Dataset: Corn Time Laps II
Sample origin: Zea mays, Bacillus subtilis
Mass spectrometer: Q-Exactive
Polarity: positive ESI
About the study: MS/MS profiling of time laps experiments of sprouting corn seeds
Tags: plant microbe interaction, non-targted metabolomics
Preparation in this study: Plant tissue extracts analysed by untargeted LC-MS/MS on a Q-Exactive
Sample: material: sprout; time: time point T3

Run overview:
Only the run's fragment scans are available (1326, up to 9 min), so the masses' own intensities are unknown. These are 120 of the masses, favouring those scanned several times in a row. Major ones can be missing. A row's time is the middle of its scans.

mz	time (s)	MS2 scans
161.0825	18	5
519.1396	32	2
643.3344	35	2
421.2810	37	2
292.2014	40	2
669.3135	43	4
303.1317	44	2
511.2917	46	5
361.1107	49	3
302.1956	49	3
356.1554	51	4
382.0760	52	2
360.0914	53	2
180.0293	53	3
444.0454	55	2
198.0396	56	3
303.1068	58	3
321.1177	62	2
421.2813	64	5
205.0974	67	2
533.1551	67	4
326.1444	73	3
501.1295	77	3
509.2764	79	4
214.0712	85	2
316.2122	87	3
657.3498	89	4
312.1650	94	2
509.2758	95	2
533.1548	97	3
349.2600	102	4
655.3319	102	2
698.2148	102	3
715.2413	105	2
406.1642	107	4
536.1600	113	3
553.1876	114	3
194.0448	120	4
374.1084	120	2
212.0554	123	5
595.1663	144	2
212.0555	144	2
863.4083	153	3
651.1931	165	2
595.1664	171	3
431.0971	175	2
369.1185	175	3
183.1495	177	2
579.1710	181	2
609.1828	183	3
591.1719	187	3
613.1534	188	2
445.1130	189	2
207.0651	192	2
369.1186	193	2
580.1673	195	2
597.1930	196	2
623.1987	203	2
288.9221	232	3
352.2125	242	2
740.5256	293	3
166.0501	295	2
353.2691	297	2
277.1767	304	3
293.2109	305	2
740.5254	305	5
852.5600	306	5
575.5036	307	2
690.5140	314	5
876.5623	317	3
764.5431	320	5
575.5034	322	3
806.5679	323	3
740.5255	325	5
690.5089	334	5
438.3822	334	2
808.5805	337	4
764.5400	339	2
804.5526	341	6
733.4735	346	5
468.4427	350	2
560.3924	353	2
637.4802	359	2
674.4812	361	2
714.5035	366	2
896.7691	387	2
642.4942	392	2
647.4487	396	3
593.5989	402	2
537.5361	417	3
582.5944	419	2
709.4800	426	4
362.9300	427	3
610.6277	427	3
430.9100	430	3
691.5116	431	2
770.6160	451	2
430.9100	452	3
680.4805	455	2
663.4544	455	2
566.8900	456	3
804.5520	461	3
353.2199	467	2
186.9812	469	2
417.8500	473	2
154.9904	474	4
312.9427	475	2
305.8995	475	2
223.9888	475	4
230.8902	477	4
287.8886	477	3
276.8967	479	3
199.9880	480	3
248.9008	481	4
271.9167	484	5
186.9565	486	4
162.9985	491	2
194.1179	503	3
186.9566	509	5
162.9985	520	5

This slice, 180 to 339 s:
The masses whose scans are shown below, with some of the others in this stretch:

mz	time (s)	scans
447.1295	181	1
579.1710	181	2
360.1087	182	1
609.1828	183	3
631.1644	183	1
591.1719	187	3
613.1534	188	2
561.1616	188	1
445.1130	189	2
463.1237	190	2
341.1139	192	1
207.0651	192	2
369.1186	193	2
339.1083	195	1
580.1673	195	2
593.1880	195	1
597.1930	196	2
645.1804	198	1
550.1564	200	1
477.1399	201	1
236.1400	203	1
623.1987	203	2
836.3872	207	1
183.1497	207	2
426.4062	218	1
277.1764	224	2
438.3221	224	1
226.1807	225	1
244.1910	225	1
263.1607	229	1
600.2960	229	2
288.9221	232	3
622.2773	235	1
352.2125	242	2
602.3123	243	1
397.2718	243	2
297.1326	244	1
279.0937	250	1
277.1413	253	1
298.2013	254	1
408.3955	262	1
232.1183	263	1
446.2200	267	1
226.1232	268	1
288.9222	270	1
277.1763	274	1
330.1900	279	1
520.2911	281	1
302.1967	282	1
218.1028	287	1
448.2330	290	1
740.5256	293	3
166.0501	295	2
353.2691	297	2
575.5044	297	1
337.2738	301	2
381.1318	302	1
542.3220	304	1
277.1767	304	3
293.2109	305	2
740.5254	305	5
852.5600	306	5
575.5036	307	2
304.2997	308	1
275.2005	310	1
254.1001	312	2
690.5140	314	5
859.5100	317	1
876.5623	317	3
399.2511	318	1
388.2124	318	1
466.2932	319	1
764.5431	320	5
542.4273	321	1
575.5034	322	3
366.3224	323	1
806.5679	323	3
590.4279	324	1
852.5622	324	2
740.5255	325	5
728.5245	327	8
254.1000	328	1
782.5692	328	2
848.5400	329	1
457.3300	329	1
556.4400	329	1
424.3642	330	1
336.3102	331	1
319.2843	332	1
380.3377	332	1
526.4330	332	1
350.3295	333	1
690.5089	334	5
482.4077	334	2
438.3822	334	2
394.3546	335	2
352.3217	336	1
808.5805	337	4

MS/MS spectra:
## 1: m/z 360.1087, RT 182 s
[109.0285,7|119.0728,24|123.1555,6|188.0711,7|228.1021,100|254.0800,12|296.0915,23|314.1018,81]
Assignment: Formula C18H17NO7 ([M+H]+), rings plus double bonds: 11. No structure assigned.
Fragment ions: 109.0285 C6H5O2+; 119.0728 C8H9N+•; 188.0711 C11H10NO2+ (loss of C7H8O5); 228.1021 C14H14NO2+ (loss of C4H4O5); 296.0915 C17H14NO4+ (loss of CH2O2 + H2O); 314.1018 C17H16NO5+ (loss of CH2O2)

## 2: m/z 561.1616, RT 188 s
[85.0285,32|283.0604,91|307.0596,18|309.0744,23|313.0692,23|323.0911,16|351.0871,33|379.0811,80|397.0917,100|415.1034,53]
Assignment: Likely cassiaoccidentalin A, CC1OC(c2c(O)cc3oc(-c4ccc(O)cc4)cc(=O)c3c2O)C(OC2OC(C)C(O)C(O)C2O)C(=O)C1O or a close isomer (C27H28O13, [M+H]+). Class: Flavonoids.
Fragment ions: 85.0285 C4H5O2+; 283.0604 C16H11O5+; 307.0596 C18H11O5+; 323.0911 C19H15O5+; 351.0871 C20H15O6+; 379.0811 C21H15O7+ (loss of C6H14O6); 397.0917 C21H17O8+ (loss of C6H12O5); 415.1034 C21H19O9+ (loss of C6H10O4)
Possible structures for C27H28O13 [M+H]+ (probability): cassiaoccidentalin A, CC1OC(c2c(O)cc3oc(-c4ccc(O)cc4)cc(=O)c3c2O)C(OC2OC(C)C(O)C(O)C2O)C(=O)C1O (16%); CC1OC(c2c(O)cc(O)c3c(=O)cc(-c4ccc(O)cc4)oc23)C(OC2OC(C)C(O)C(O)C2O)C(=O)C1O (4%); not listed (80%)

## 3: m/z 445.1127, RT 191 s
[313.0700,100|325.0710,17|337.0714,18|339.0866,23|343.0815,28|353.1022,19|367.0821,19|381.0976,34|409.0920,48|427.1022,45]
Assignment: Ion formula C22H21O10+; adduct and structure open. Class: Flavonoids.
Fragment ions: 313.0700 C17H13O6+ (loss of C5H8O4); 325.0710 C18H13O6+ (loss of C4H8O4); 337.0714 C19H13O6+ (loss of C3H8O4); 339.0866 C19H15O6+ (loss of C3H6O4); 343.0815 C18H15O7+ (loss of C4H6O3); 353.1022 C20H17O6+ (loss of C2H4O4); 367.0821 C20H15O7+ (loss of C2H6O3); 381.0976 C21H17O7+ (loss of CH2O2 + H2O); 409.0920 C22H17O8+ (loss of 2 H2O); 427.1022 C22H19O9+ (loss of H2O)

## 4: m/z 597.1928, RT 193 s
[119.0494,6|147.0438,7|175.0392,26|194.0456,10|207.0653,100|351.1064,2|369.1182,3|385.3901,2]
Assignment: C26H33N2O14+; most likely C26H29NO14 as [M+NH4]+. No structure assigned.
Fragment ions: 119.0494 C8H7O+; 147.0438 C9H7O2+; 175.0392 C10H7O3+; 194.0456 C9H8NO4+; 207.0653 C11H11O4+

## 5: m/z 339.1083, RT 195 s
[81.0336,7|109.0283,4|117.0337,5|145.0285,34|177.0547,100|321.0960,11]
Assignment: Ion formula C16H19O8+; adduct and structure open. Class: Cinnamic acids and derivatives.
Fragment ions: 81.0336 C5H5O+; 109.0283 C6H5O2+; 117.0337 C8H5O+; 145.0285 C9H5O2+ (loss of C7H14O6); 177.0547 C10H9O3+ (loss of C6H10O5); 321.0960 C16H17O7+ (loss of H2O)

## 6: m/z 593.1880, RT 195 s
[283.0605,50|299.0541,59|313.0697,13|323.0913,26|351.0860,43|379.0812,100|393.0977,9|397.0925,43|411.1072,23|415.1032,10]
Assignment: C28H33O14+; most likely C28H32O14 as [M+H]+. No structure assigned.
Fragment ions: 283.0605 C16H11O5+; 299.0541 C16H11O6+; 313.0697 C17H13O6+; 323.0913 C19H15O5+; 351.0860 C20H15O6+; 397.0925 C21H17O8+ (loss of C7H16O6); 411.1072 C22H19O8+ (loss of C6H14O6); 415.1032 C21H19O9+ (loss of C7H14O5)

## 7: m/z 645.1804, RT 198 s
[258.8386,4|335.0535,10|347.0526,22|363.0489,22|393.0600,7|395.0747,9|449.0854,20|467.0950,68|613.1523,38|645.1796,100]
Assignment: C29H34NaO15+; most likely C29H34O15 as [M+Na]+. No structure assigned. Class: Flavonoids.
Fragment ions: 335.0535 C17H12NaO6+; 347.0526 C18H12NaO6+; 363.0489 C18H12NaO7+; 393.0600 C19H14NaO8+; 395.0747 C19H16NaO8+; 449.0854 C22H18NaO9+ (loss of C7H16O6); 467.0950 C22H20NaO10+ (loss of C7H14O5); 613.1523 C28H30NaO14+ (loss of CH4O); 645.1796 precursor

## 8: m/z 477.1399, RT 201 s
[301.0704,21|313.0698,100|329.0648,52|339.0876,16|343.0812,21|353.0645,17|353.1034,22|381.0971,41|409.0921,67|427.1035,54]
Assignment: C23H25O11+; most likely C23H24O11 as [M+H]+. No structure assigned. Class: Flavonoids.
Fragment ions: 301.0704 C16H13O6+ (loss of C7H12O5); 313.0698 C17H13O6+ (loss of C6H12O5); 329.0648 C17H13O7+ (loss of C6H12O4); 339.0876 C19H15O6+ (loss of C4H10O5); 343.0812 C18H15O7+ (loss of C5H10O4); 353.1034 C20H17O6+ (loss of C3H8O5); 381.0971 C21H17O7+; 409.0921 C22H17O8+; 427.1035 C22H19O9+

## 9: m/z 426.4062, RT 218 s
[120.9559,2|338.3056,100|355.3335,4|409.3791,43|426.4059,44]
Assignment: C25H52N3O2+; most likely C25H51N3O2 as [M+H]+. No structure assigned.
Fragment ions: 338.3056 C21H40NO2+ (loss of C4H12N2); 409.3791 C25H49N2O2+ (loss of NH3); 426.4059 precursor
Possible structures for C25H51N3O2 [M+H]+ (probability): CCCCCCCCCC(=O)CCCCCCCC(=O)NCCCNCCCCN (in silico) (9%); CCCCCCCCCCC(=O)CCCCCCC(=O)NCCCNCCCCN (in silico) (4%); not listed (87%)

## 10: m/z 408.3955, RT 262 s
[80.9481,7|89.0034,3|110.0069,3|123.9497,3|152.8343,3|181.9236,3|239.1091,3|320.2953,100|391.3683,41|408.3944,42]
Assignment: Ion formula C25H50N3O+; adduct and structure open.
Fragment ions: 320.2953 C21H38NO+ (loss of C4H12N2); 391.3683 C25H47N2O+ (loss of NH3); 408.3944 precursor
Possible structures for C25H49N3O [M+H]+ (probability): CCCCCC=CCC=CCCCCCCCC(=O)NCCCN(C)CCCN (14%); not listed (86%)

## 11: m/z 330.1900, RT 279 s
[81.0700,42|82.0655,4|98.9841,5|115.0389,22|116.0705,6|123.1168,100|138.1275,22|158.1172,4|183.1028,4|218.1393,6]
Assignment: C16H28NO6+; most likely C16H27NO6 as [M+H]+. No structure assigned. Class: Fatty Acyls.
Fragment ions: 81.0700 C6H9+; 82.0655 C5H8N+; 115.0389 C5H7O3+; 116.0705 C5H10NO2+; 123.1168 C9H15+; 138.1275 C9H16N+ (loss of C7H12O6); 158.1172 C8H16NO2+ (loss of C8H12O4); 218.1393 C10H20NO4+ (loss of C6H8O2)

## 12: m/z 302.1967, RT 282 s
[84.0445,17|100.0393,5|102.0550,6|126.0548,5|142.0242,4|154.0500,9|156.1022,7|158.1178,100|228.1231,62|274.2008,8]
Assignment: C15H28NO5+; most likely C15H27NO5 as [M+H]+. No structure assigned.
Fragment ions: 84.0445 C4H6NO+; 100.0393 C4H6NO2+; 102.0550 C4H8NO2+; 126.0548 C6H8NO2+ (loss of C9H20O3); 154.0500 C7H8NO3+; 156.1022 C8H14NO2+ (loss of C7H14O3); 158.1178 C8H16NO2+ (loss of C7H12O3); 228.1231 C11H18NO4+ (loss of C4H10O); 274.2008 C14H28NO4+ (loss of CO)

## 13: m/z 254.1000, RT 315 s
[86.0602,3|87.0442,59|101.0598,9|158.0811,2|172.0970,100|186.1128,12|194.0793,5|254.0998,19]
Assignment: [M+Na]+ of C10H17NO5; best candidate, uncertain: 2-[acetyl(2-acetyloxyethyl)amino]ethyl acetate, CC(=O)OCCN(CCOC(C)=O)C(C)=O. Class: Carboxylic acids and derivatives.
Fragment ions: 87.0442 C4H7O2+ (loss of C6H10NNaO3); 101.0598 C5H9O2+ (loss of C5H8NNaO3); 172.0970 C8H14NO3+ (loss of C2H3NaO2); 186.1128 C9H16NO3+ (loss of CHNaO2); 194.0793 C8H13NNaO3+ (loss of C2H4O2); 254.0998 precursor
Possible structures for C10H17NO5 [M+Na]+ (probability): 2-[acetyl(2-acetyloxyethyl)amino]ethyl acetate, CC(=O)OCCN(CCOC(C)=O)C(C)=O (65%); not listed (35%)

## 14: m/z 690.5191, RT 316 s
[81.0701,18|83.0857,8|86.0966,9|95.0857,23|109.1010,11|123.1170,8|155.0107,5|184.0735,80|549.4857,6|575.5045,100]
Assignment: Small ions: 123.1170 C9H15+, 109.1010 C8H13+, 95.0857 C7H11+, 86.0966 C5H12N+, 83.0857 C6H11+, 81.0701 C6H9+.

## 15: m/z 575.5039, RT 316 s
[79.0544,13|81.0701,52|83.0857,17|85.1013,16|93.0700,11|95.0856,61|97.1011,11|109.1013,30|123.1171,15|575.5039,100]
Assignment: Tentative composition C37H67O4+. The call may need more than this one scan.
Fragment ions: 79.0544 C6H7+; 81.0701 C6H9+; 83.0857 C6H11+; 85.1013 C6H13+; 93.0700 C7H9+; 95.0856 C7H11+; 97.1011 C7H13+; 109.1013 C8H13+; 123.1171 C9H15+; 575.5039 precursor

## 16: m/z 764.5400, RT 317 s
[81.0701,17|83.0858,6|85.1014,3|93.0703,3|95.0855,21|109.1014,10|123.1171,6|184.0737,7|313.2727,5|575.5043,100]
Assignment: C40H79NO10P+; most likely C40H75O10P as [M+NH4]+. No structure assigned. Class: Glycerophospholipids.
Fragment ions: 81.0701 C6H9+; 83.0858 C6H11+; 95.0855 C7H11+; 109.1014 C8H13+; 123.1171 C9H15+; 184.0737 C5H15NO4P+; 313.2727 C19H37O3+; 575.5043 C37H67O4+

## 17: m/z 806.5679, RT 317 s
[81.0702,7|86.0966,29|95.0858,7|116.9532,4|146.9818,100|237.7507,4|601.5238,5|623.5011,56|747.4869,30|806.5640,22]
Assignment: Tentative composition C44H82NNaO8P+. Class: Glycerophospholipids.
Fragment ions: 81.0702 C6H9+; 86.0966 C5H12N+; 95.0858 C7H11+; 146.9818 C2H5NaO4P+; 806.5640 precursor

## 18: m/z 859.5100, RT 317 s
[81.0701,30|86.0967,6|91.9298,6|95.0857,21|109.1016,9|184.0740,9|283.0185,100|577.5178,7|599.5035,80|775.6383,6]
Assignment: Small ions: 109.1016 C8H13+, 95.0857 C7H11+, 86.0967 C5H12N+, 81.0701 C6H9+.

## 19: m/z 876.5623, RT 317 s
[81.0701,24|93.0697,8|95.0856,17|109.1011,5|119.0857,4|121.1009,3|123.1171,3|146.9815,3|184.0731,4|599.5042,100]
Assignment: A weak lead: PI 36:4, C45H79O13P, [M+NH4]+.
Fragment ions: 81.0701 C6H9+; 93.0697 C7H9+; 95.0856 C7H11+; 109.1011 C8H13+; 599.5042 C39H67O4+

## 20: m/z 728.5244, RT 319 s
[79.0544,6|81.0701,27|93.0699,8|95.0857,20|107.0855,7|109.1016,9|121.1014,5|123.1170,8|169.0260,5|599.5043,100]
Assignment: Tentative composition C40H75NO8P+. Class: Glycerophospholipids.
Fragment ions: 79.0544 C6H7+; 81.0701 C6H9+; 93.0699 C7H9+; 95.0857 C7H11+; 107.0855 C8H11+; 109.1016 C8H13+; 121.1014 C9H13+; 123.1170 C9H15+; 169.0260 C4H10O5P+; 599.5043 C39H67O4+

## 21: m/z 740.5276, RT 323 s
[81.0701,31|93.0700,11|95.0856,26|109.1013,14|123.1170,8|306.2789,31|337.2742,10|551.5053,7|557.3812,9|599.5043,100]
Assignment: Small ions: 123.1170 C9H15+, 109.1013 C8H13+, 95.0856 C7H11+, 93.0700 C7H9+, 81.0701 C6H9+.

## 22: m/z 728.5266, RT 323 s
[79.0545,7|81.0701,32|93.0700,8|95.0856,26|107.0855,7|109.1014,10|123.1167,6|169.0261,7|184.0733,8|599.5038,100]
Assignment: Likely CCCCCC=CCC=CCCCCCCCC(=O)OCC(COP(=O)(O)OC)OC(=O)CCCCCCCC=CCC=CCCCCC or a close isomer (C40H71O8P, [M+NH4]+). Class: Glycerophospholipids.
Fragment ions: 79.0545 C6H7+; 81.0701 C6H9+; 93.0700 C7H9+; 95.0856 C7H11+; 107.0855 C8H11+; 109.1014 C8H13+; 123.1167 C9H15+; 169.0261 C4H10O5P+; 184.0733 C5H15NO4P+; 599.5038 C39H67O4+

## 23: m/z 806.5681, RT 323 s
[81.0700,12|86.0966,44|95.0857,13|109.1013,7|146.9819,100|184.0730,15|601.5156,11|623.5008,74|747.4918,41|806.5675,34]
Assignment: C44H82NNaO8P+; most likely C44H82NO8P as [M+Na]+. No structure assigned. Class: Glycerophospholipids.
Fragment ions: 81.0700 C6H9+; 86.0966 C5H12N+; 95.0857 C7H11+; 109.1013 C8H13+; 146.9819 C2H5NaO4P+; 601.5156 C37H70NaO4+; 747.4918 C41H73NaO8P+ (loss of C3H9N); 806.5675 precursor

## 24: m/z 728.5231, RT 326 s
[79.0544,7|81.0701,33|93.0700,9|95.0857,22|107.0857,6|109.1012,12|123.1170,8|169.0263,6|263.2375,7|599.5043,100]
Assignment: Tentative composition C40H75NO8P+. Class: Glycerophospholipids.
Fragment ions: 79.0544 C6H7+; 81.0701 C6H9+; 93.0700 C7H9+; 95.0857 C7H11+; 107.0857 C8H11+; 109.1012 C8H13+; 123.1170 C9H15+; 169.0263 C4H10O5P+; 263.2375 C18H31O+; 599.5043 C39H67O4+

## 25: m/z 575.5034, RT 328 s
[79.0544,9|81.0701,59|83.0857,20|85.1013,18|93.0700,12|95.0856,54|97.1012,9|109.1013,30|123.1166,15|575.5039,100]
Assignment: Tentative composition C37H67O4+. The call may need more than this one scan.
Fragment ions: 79.0544 C6H7+; 81.0701 C6H9+; 83.0857 C6H11+; 85.1013 C6H13+; 93.0700 C7H9+; 95.0856 C7H11+; 97.1012 C7H13+; 109.1013 C8H13+; 123.1166 C9H15+; 575.5039 precursor

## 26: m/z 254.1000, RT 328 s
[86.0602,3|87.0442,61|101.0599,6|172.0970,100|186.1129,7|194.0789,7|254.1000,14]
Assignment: [M+Na]+ of C10H17NO5; best candidate, uncertain: 2-[acetyl(2-acetyloxyethyl)amino]ethyl acetate, CC(=O)OCCN(CCOC(C)=O)C(C)=O. Class: Carboxylic acids and derivatives.
Fragment ions: 87.0442 C4H7O2+ (loss of C6H10NNaO3); 101.0599 C5H9O2+ (loss of C5H8NNaO3); 172.0970 C8H14NO3+ (loss of C2H3NaO2); 186.1129 C9H16NO3+ (loss of CHNaO2); 194.0789 C8H13NNaO3+ (loss of C2H4O2); 254.1000 precursor
Possible structures for C10H17NO5 [M+Na]+ (probability): 2-[acetyl(2-acetyloxyethyl)amino]ethyl acetate, CC(=O)OCCN(CCOC(C)=O)C(C)=O (65%); not listed (35%)

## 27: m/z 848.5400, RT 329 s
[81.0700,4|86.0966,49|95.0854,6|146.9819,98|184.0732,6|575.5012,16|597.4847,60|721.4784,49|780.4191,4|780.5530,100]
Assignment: Small ions: 95.0854 C7H11+, 86.0966 C5H12N+.

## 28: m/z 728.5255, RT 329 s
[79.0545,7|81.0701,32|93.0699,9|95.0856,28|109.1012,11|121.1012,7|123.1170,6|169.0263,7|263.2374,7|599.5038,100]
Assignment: Likely CCCCCC=CCC=CCCCCCCCC(=O)OCC(COP(=O)(O)OC)OC(=O)CCCCCCCC=CCC=CCCCCC or a close isomer (C40H71O8P, [M+NH4]+). Class: Glycerophospholipids.
Fragment ions: 79.0545 C6H7+; 81.0701 C6H9+; 93.0699 C7H9+; 95.0856 C7H11+; 109.1012 C8H13+; 121.1012 C9H13+; 123.1170 C9H15+; 169.0263 C4H10O5P+; 263.2374 C18H31O+; 599.5038 C39H67O4+

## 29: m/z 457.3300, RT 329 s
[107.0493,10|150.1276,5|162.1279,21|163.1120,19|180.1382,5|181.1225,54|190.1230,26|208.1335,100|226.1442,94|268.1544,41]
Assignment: Tentative composition C24H45N2O6+.
Fragment ions: 107.0493 C7H7O+; 150.1276 C10H16N+; 162.1279 C11H16N+; 163.1120 C11H15O+; 180.1382 C11H18NO+; 181.1225 C11H17O2+; 190.1230 C12H16NO+; 208.1335 C12H18NO2+; 226.1442 C12H20NO3+; 268.1544 C14H22NO4+ (loss of C10H23NO2)

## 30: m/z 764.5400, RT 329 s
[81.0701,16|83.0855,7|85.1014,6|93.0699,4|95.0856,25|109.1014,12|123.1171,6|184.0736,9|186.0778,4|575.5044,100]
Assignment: C40H79NO10P+; most likely C40H75O10P as [M+NH4]+. No structure assigned. Class: Glycerophospholipids.
Fragment ions: 81.0701 C6H9+; 83.0855 C6H11+; 85.1014 C6H13+; 93.0699 C7H9+; 95.0856 C7H11+; 109.1014 C8H13+; 123.1171 C9H15+; 184.0736 C5H15NO4P+; 575.5044 C37H67O4+

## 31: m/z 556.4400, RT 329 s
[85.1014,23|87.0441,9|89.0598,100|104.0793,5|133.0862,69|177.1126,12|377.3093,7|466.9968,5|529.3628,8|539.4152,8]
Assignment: [M+NH4]+ of C28H58O9; a weak lead is Octaethylene glycol monododecyl ether, CCCCCCCCCCCCOCCOCCOCCOCCOCCOCCOCCOCCO or something close to it. Class: Organooxygen compounds.
Fragment ions: 85.1014 C6H13+; 87.0441 C4H7O2+; 89.0598 C4H9O2+; 133.0862 C6H13O3+; 177.1126 C8H17O4+; 539.4152 C28H59O9+ (loss of NH3)

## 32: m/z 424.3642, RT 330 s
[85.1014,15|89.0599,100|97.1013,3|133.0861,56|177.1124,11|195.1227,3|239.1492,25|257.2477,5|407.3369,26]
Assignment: Likely Laureth-5, CCCCCCCCCCCCOCCOCCOCCOCCOCCO or a close isomer (C22H46O6, [M+NH4]+). Class: Organooxygen compounds.
Fragment ions: 85.1014 C6H13+; 239.1492 C10H23O6+ (loss of C12H27N); 407.3369 C22H47O6+ (loss of NH3)

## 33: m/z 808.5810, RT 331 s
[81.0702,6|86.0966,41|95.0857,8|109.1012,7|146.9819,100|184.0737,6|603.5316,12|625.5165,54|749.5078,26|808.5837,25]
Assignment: C44H84NNaO8P+; most likely C44H84NO8P as [M+Na]+. No structure assigned. Class: Glycerophospholipids.
Fragment ions: 81.0702 C6H9+; 86.0966 C5H12N+; 95.0857 C7H11+; 109.1012 C8H13+; 146.9819 C2H5NaO4P+; 603.5316 C37H72NaO4+; 749.5078 C41H75NaO8P+ (loss of C3H9N); 808.5837 precursor

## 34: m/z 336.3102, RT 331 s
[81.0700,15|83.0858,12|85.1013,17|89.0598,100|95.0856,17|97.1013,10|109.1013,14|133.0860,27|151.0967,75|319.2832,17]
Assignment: [M+NH4]+ of C18H38O4; a weak lead is Triethylene Glycol Monododecyl Ether, CCCCCCCCCCCCOCCOCCOCCO or something close to it. Class: Organooxygen compounds.
Fragment ions: 81.0700 C6H9+; 83.0858 C6H11+; 85.1013 C6H13+; 95.0856 C7H11+; 97.1013 C7H13+; 109.1013 C8H13+; 151.0967 C6H15O4+ (loss of C12H27N)

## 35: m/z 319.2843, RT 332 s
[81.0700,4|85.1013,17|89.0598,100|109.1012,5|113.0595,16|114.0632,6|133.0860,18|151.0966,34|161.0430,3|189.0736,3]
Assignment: Appears at about the same time as scan 34, and together they fit one molecule, C18H38O4, as [M+NH4]+ there and [M+H]+ here. The ion is then C18H39O4+.
Fragment ions: 85.1013 C6H13+; 109.1012 C8H13+; 113.0595 C6H9O2+; 151.0966 C6H15O4+ (loss of C12H24)

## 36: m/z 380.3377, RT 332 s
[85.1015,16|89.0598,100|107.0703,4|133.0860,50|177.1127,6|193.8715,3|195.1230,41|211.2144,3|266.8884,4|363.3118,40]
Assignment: Likely 3,6,9,12-Tetraoxatetracosan-1-ol, CCCCCCCCCCCCOCCOCCOCCOCCO or a close isomer (C20H42O5, [M+NH4]+). Class: Organooxygen compounds.
Fragment ions: 85.1015 C6H13+; 107.0703 C4H11O3+; 195.1230 C8H19O5+ (loss of C12H27N); 363.3118 C20H43O5+ (loss of NH3)

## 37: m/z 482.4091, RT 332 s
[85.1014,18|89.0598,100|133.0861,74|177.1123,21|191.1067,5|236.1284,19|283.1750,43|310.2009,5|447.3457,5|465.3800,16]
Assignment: Small ions: 133.0861 C6H13O3+, 89.0598 C4H9O2+, 85.1014 C6H13+.

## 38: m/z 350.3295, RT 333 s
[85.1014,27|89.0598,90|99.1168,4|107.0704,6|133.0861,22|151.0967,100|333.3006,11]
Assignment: Small ions: 133.0861 C6H13O3+, 107.0704 C4H11O3+, 89.0598 C4H9O2+, 85.1014 C6H13+.

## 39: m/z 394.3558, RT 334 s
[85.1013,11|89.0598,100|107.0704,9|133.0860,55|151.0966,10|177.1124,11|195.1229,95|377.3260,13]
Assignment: Small ions: 151.0966 C6H15O4+, 133.0860 C6H13O3+, 107.0704 C4H11O3+, 89.0598 C4H9O2+, 85.1013 C6H13+.

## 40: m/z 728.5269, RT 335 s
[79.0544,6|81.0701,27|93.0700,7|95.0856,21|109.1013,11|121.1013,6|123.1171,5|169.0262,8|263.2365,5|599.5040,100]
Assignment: Likely CCCCCC=CCC=CCCCCCCCC(=O)OCC(COP(=O)(O)OC)OC(=O)CCCCCCCC=CCC=CCCCCC or a close isomer (C40H71O8P, [M+NH4]+). Class: Glycerophospholipids.
Fragment ions: 79.0544 C6H7+; 81.0701 C6H9+; 93.0700 C7H9+; 95.0856 C7H11+; 109.1013 C8H13+; 121.1013 C9H13+; 123.1171 C9H15+; 169.0262 C4H10O5P+; 263.2365 C18H31O+; 599.5040 C39H67O4+

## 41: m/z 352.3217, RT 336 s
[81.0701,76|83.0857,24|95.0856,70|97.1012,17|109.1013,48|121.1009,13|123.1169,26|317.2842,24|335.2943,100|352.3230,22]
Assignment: A weak lead: FA 22:3, C22H38O2, [M+NH4]+.
Fragment ions: 81.0701 C6H9+; 83.0857 C6H11+; 95.0856 C7H11+; 97.1012 C7H13+; 109.1013 C8H13+; 121.1009 C9H13+; 123.1169 C9H15+; 317.2842 C22H37O+ (loss of H2O + NH3); 335.2943 C22H39O2+ (loss of NH3); 352.3230 precursor

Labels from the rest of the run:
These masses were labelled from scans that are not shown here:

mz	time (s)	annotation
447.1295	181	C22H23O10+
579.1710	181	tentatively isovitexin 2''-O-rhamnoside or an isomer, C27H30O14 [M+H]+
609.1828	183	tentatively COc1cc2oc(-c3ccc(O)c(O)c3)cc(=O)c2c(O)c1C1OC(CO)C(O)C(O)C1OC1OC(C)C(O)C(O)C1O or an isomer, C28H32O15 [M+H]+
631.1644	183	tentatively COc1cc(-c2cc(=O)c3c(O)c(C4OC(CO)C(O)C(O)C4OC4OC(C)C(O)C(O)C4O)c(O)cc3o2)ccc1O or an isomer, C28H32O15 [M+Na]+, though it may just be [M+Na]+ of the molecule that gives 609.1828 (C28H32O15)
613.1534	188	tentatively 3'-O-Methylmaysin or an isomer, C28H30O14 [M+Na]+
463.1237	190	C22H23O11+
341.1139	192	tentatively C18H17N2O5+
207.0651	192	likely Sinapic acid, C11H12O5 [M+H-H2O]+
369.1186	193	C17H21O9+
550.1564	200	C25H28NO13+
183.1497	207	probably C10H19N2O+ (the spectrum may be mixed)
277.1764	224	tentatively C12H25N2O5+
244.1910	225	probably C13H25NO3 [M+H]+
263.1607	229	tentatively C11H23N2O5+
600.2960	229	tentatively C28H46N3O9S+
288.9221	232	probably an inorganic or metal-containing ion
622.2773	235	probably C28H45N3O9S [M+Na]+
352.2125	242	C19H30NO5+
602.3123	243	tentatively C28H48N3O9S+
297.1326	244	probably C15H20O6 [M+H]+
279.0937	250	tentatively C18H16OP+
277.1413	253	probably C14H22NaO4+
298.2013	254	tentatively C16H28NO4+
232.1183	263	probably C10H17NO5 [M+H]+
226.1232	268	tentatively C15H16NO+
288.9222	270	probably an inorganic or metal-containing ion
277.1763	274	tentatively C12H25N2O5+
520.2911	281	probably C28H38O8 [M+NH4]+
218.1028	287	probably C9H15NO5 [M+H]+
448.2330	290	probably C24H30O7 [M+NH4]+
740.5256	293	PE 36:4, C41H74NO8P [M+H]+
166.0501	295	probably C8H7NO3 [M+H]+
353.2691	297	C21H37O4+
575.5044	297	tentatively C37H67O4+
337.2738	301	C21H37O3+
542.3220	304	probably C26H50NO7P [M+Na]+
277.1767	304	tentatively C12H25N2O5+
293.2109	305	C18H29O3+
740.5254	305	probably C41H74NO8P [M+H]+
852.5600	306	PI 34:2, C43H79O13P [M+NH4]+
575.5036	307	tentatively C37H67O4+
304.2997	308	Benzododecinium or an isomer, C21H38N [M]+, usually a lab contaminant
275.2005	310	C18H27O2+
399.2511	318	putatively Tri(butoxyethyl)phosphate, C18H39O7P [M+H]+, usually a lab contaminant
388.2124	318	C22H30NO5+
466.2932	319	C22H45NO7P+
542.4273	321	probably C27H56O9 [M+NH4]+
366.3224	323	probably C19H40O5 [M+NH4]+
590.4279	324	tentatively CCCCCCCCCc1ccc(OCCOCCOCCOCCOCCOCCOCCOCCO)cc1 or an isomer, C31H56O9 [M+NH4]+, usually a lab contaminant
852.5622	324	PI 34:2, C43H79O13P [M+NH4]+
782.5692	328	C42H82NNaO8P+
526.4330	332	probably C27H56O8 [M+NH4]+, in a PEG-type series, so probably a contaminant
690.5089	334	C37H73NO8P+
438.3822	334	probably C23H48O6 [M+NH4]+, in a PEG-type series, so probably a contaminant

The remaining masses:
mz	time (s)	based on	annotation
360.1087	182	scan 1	probably C18H17NO7 [M+H]+
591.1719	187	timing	probably [M+H-H2O]+ of the molecule that gives 609.1828 (C28H32O15)
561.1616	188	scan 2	likely cassiaoccidentalin A or an isomer, C27H28O13 [M+H]+
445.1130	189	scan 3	C22H21O10+
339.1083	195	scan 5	C16H19O8+
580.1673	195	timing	probably [M+H]+ of the molecule that gives 597.1930 (C26H29NO14)
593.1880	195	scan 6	probably C28H32O14 [M+H]+
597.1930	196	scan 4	probably C26H29NO14 [M+NH4]+
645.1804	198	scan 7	probably C29H34O15 [M+Na]+
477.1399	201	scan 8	probably C23H24O11 [M+H]+
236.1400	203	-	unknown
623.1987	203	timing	probably [M+H]+ of the molecule that gives 645.1804 (C29H34O15)
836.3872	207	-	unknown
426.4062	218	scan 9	probably C25H51N3O2 [M+H]+
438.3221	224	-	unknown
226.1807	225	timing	probably [M+H-H2O]+ of the molecule that gives 244.1910 (C13H25NO3)
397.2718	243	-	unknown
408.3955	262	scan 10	C25H50N3O+
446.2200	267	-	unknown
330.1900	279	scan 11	probably C16H27NO6 [M+H]+
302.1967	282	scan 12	probably C15H27NO5 [M+H]+
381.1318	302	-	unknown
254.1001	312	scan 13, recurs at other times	tentatively 2-[acetyl(2-acetyloxyethyl)amino]ethyl acetate, C10H17NO5 [M+Na]+, usually a lab contaminant (perhaps background, or a peak's tail)
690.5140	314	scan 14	unknown
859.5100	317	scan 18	unknown
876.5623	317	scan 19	tentatively PI 36:4, C45H79O13P [M+NH4]+
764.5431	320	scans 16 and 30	probably C40H75O10P [M+NH4]+
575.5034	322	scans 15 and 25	tentatively C37H67O4+
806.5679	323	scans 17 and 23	probably C44H82NO8P [M+Na]+
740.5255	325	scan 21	unknown
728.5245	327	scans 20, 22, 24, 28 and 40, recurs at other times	likely CCCCCC=CCC=CCCCCCCCC(=O)OCC(COP(=O)(O)OC)OC(=O)CCCCCCCC=CCC=CCCCCC or an isomer, C40H71O8P [M+NH4]+ (perhaps background, or a peak's tail)
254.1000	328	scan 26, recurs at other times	tentatively 2-[acetyl(2-acetyloxyethyl)amino]ethyl acetate, C10H17NO5 [M+Na]+, usually a lab contaminant (perhaps background, or a peak's tail)
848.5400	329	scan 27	unknown
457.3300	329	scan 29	tentatively C24H45N2O6+
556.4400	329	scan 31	tentatively Octaethylene glycol monododecyl ether or an isomer, C28H58O9 [M+NH4]+, usually a lab contaminant
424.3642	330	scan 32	likely Laureth-5 or an isomer, C22H46O6 [M+NH4]+, usually a lab contaminant
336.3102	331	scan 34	tentatively Triethylene Glycol Monododecyl Ether or an isomer, C18H38O4 [M+NH4]+, usually a lab contaminant
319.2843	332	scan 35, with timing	probably [M+H]+ of the molecule that gives 336.3102 (tentatively Triethylene Glycol Monododecyl Ether or an isomer), usually a lab contaminant
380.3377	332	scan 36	likely 3,6,9,12-Tetraoxatetracosan-1-ol or an isomer, C20H42O5 [M+NH4]+, usually a lab contaminant
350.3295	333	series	likely a PEG-type polymer or detergent, one of a series 44.026 Da apart in neutral mass
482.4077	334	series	likely a PEG-type polymer or detergent, one of a series 44.026 Da apart in neutral mass
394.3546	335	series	likely a PEG-type polymer or detergent, one of a series 44.026 Da apart in neutral mass
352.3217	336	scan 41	tentatively FA 22:3, C22H38O2 [M+NH4]+
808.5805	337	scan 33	probably C44H84NO8P [M+Na]+

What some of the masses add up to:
- At 183 s, 2 masses probably come from one molecule, tentatively COc1cc2oc(-c3ccc(O)c(O)c3)cc(=O)c2c(O)c1C1OC(CO)C(O)C(O)C1OC1OC(C)C(O)C(O)C1O or an isomer (C28H32O15): 609.1828 [M+H]+ and 591.1719 [M+H-H2O]+.
- At 196 s, 2 masses probably come from one molecule, C26H29NO14: 597.1930 [M+NH4]+ and 580.1673 [M+H]+.
- At 198 s, 2 masses probably come from one molecule, C29H34O15: 645.1804 [M+Na]+ and 623.1987 [M+H]+.
- At 225 s, 2 masses probably come from one molecule, C13H25NO3: 244.1910 [M+H]+ and 226.1807 [M+H-H2O]+.
- At 331 s, 2 masses probably come from one molecule, tentatively Triethylene Glycol Monododecyl Ether or an isomer (C18H38O4), usually a lab contaminant: 336.3102 [M+NH4]+ and 319.2843 [M+H]+.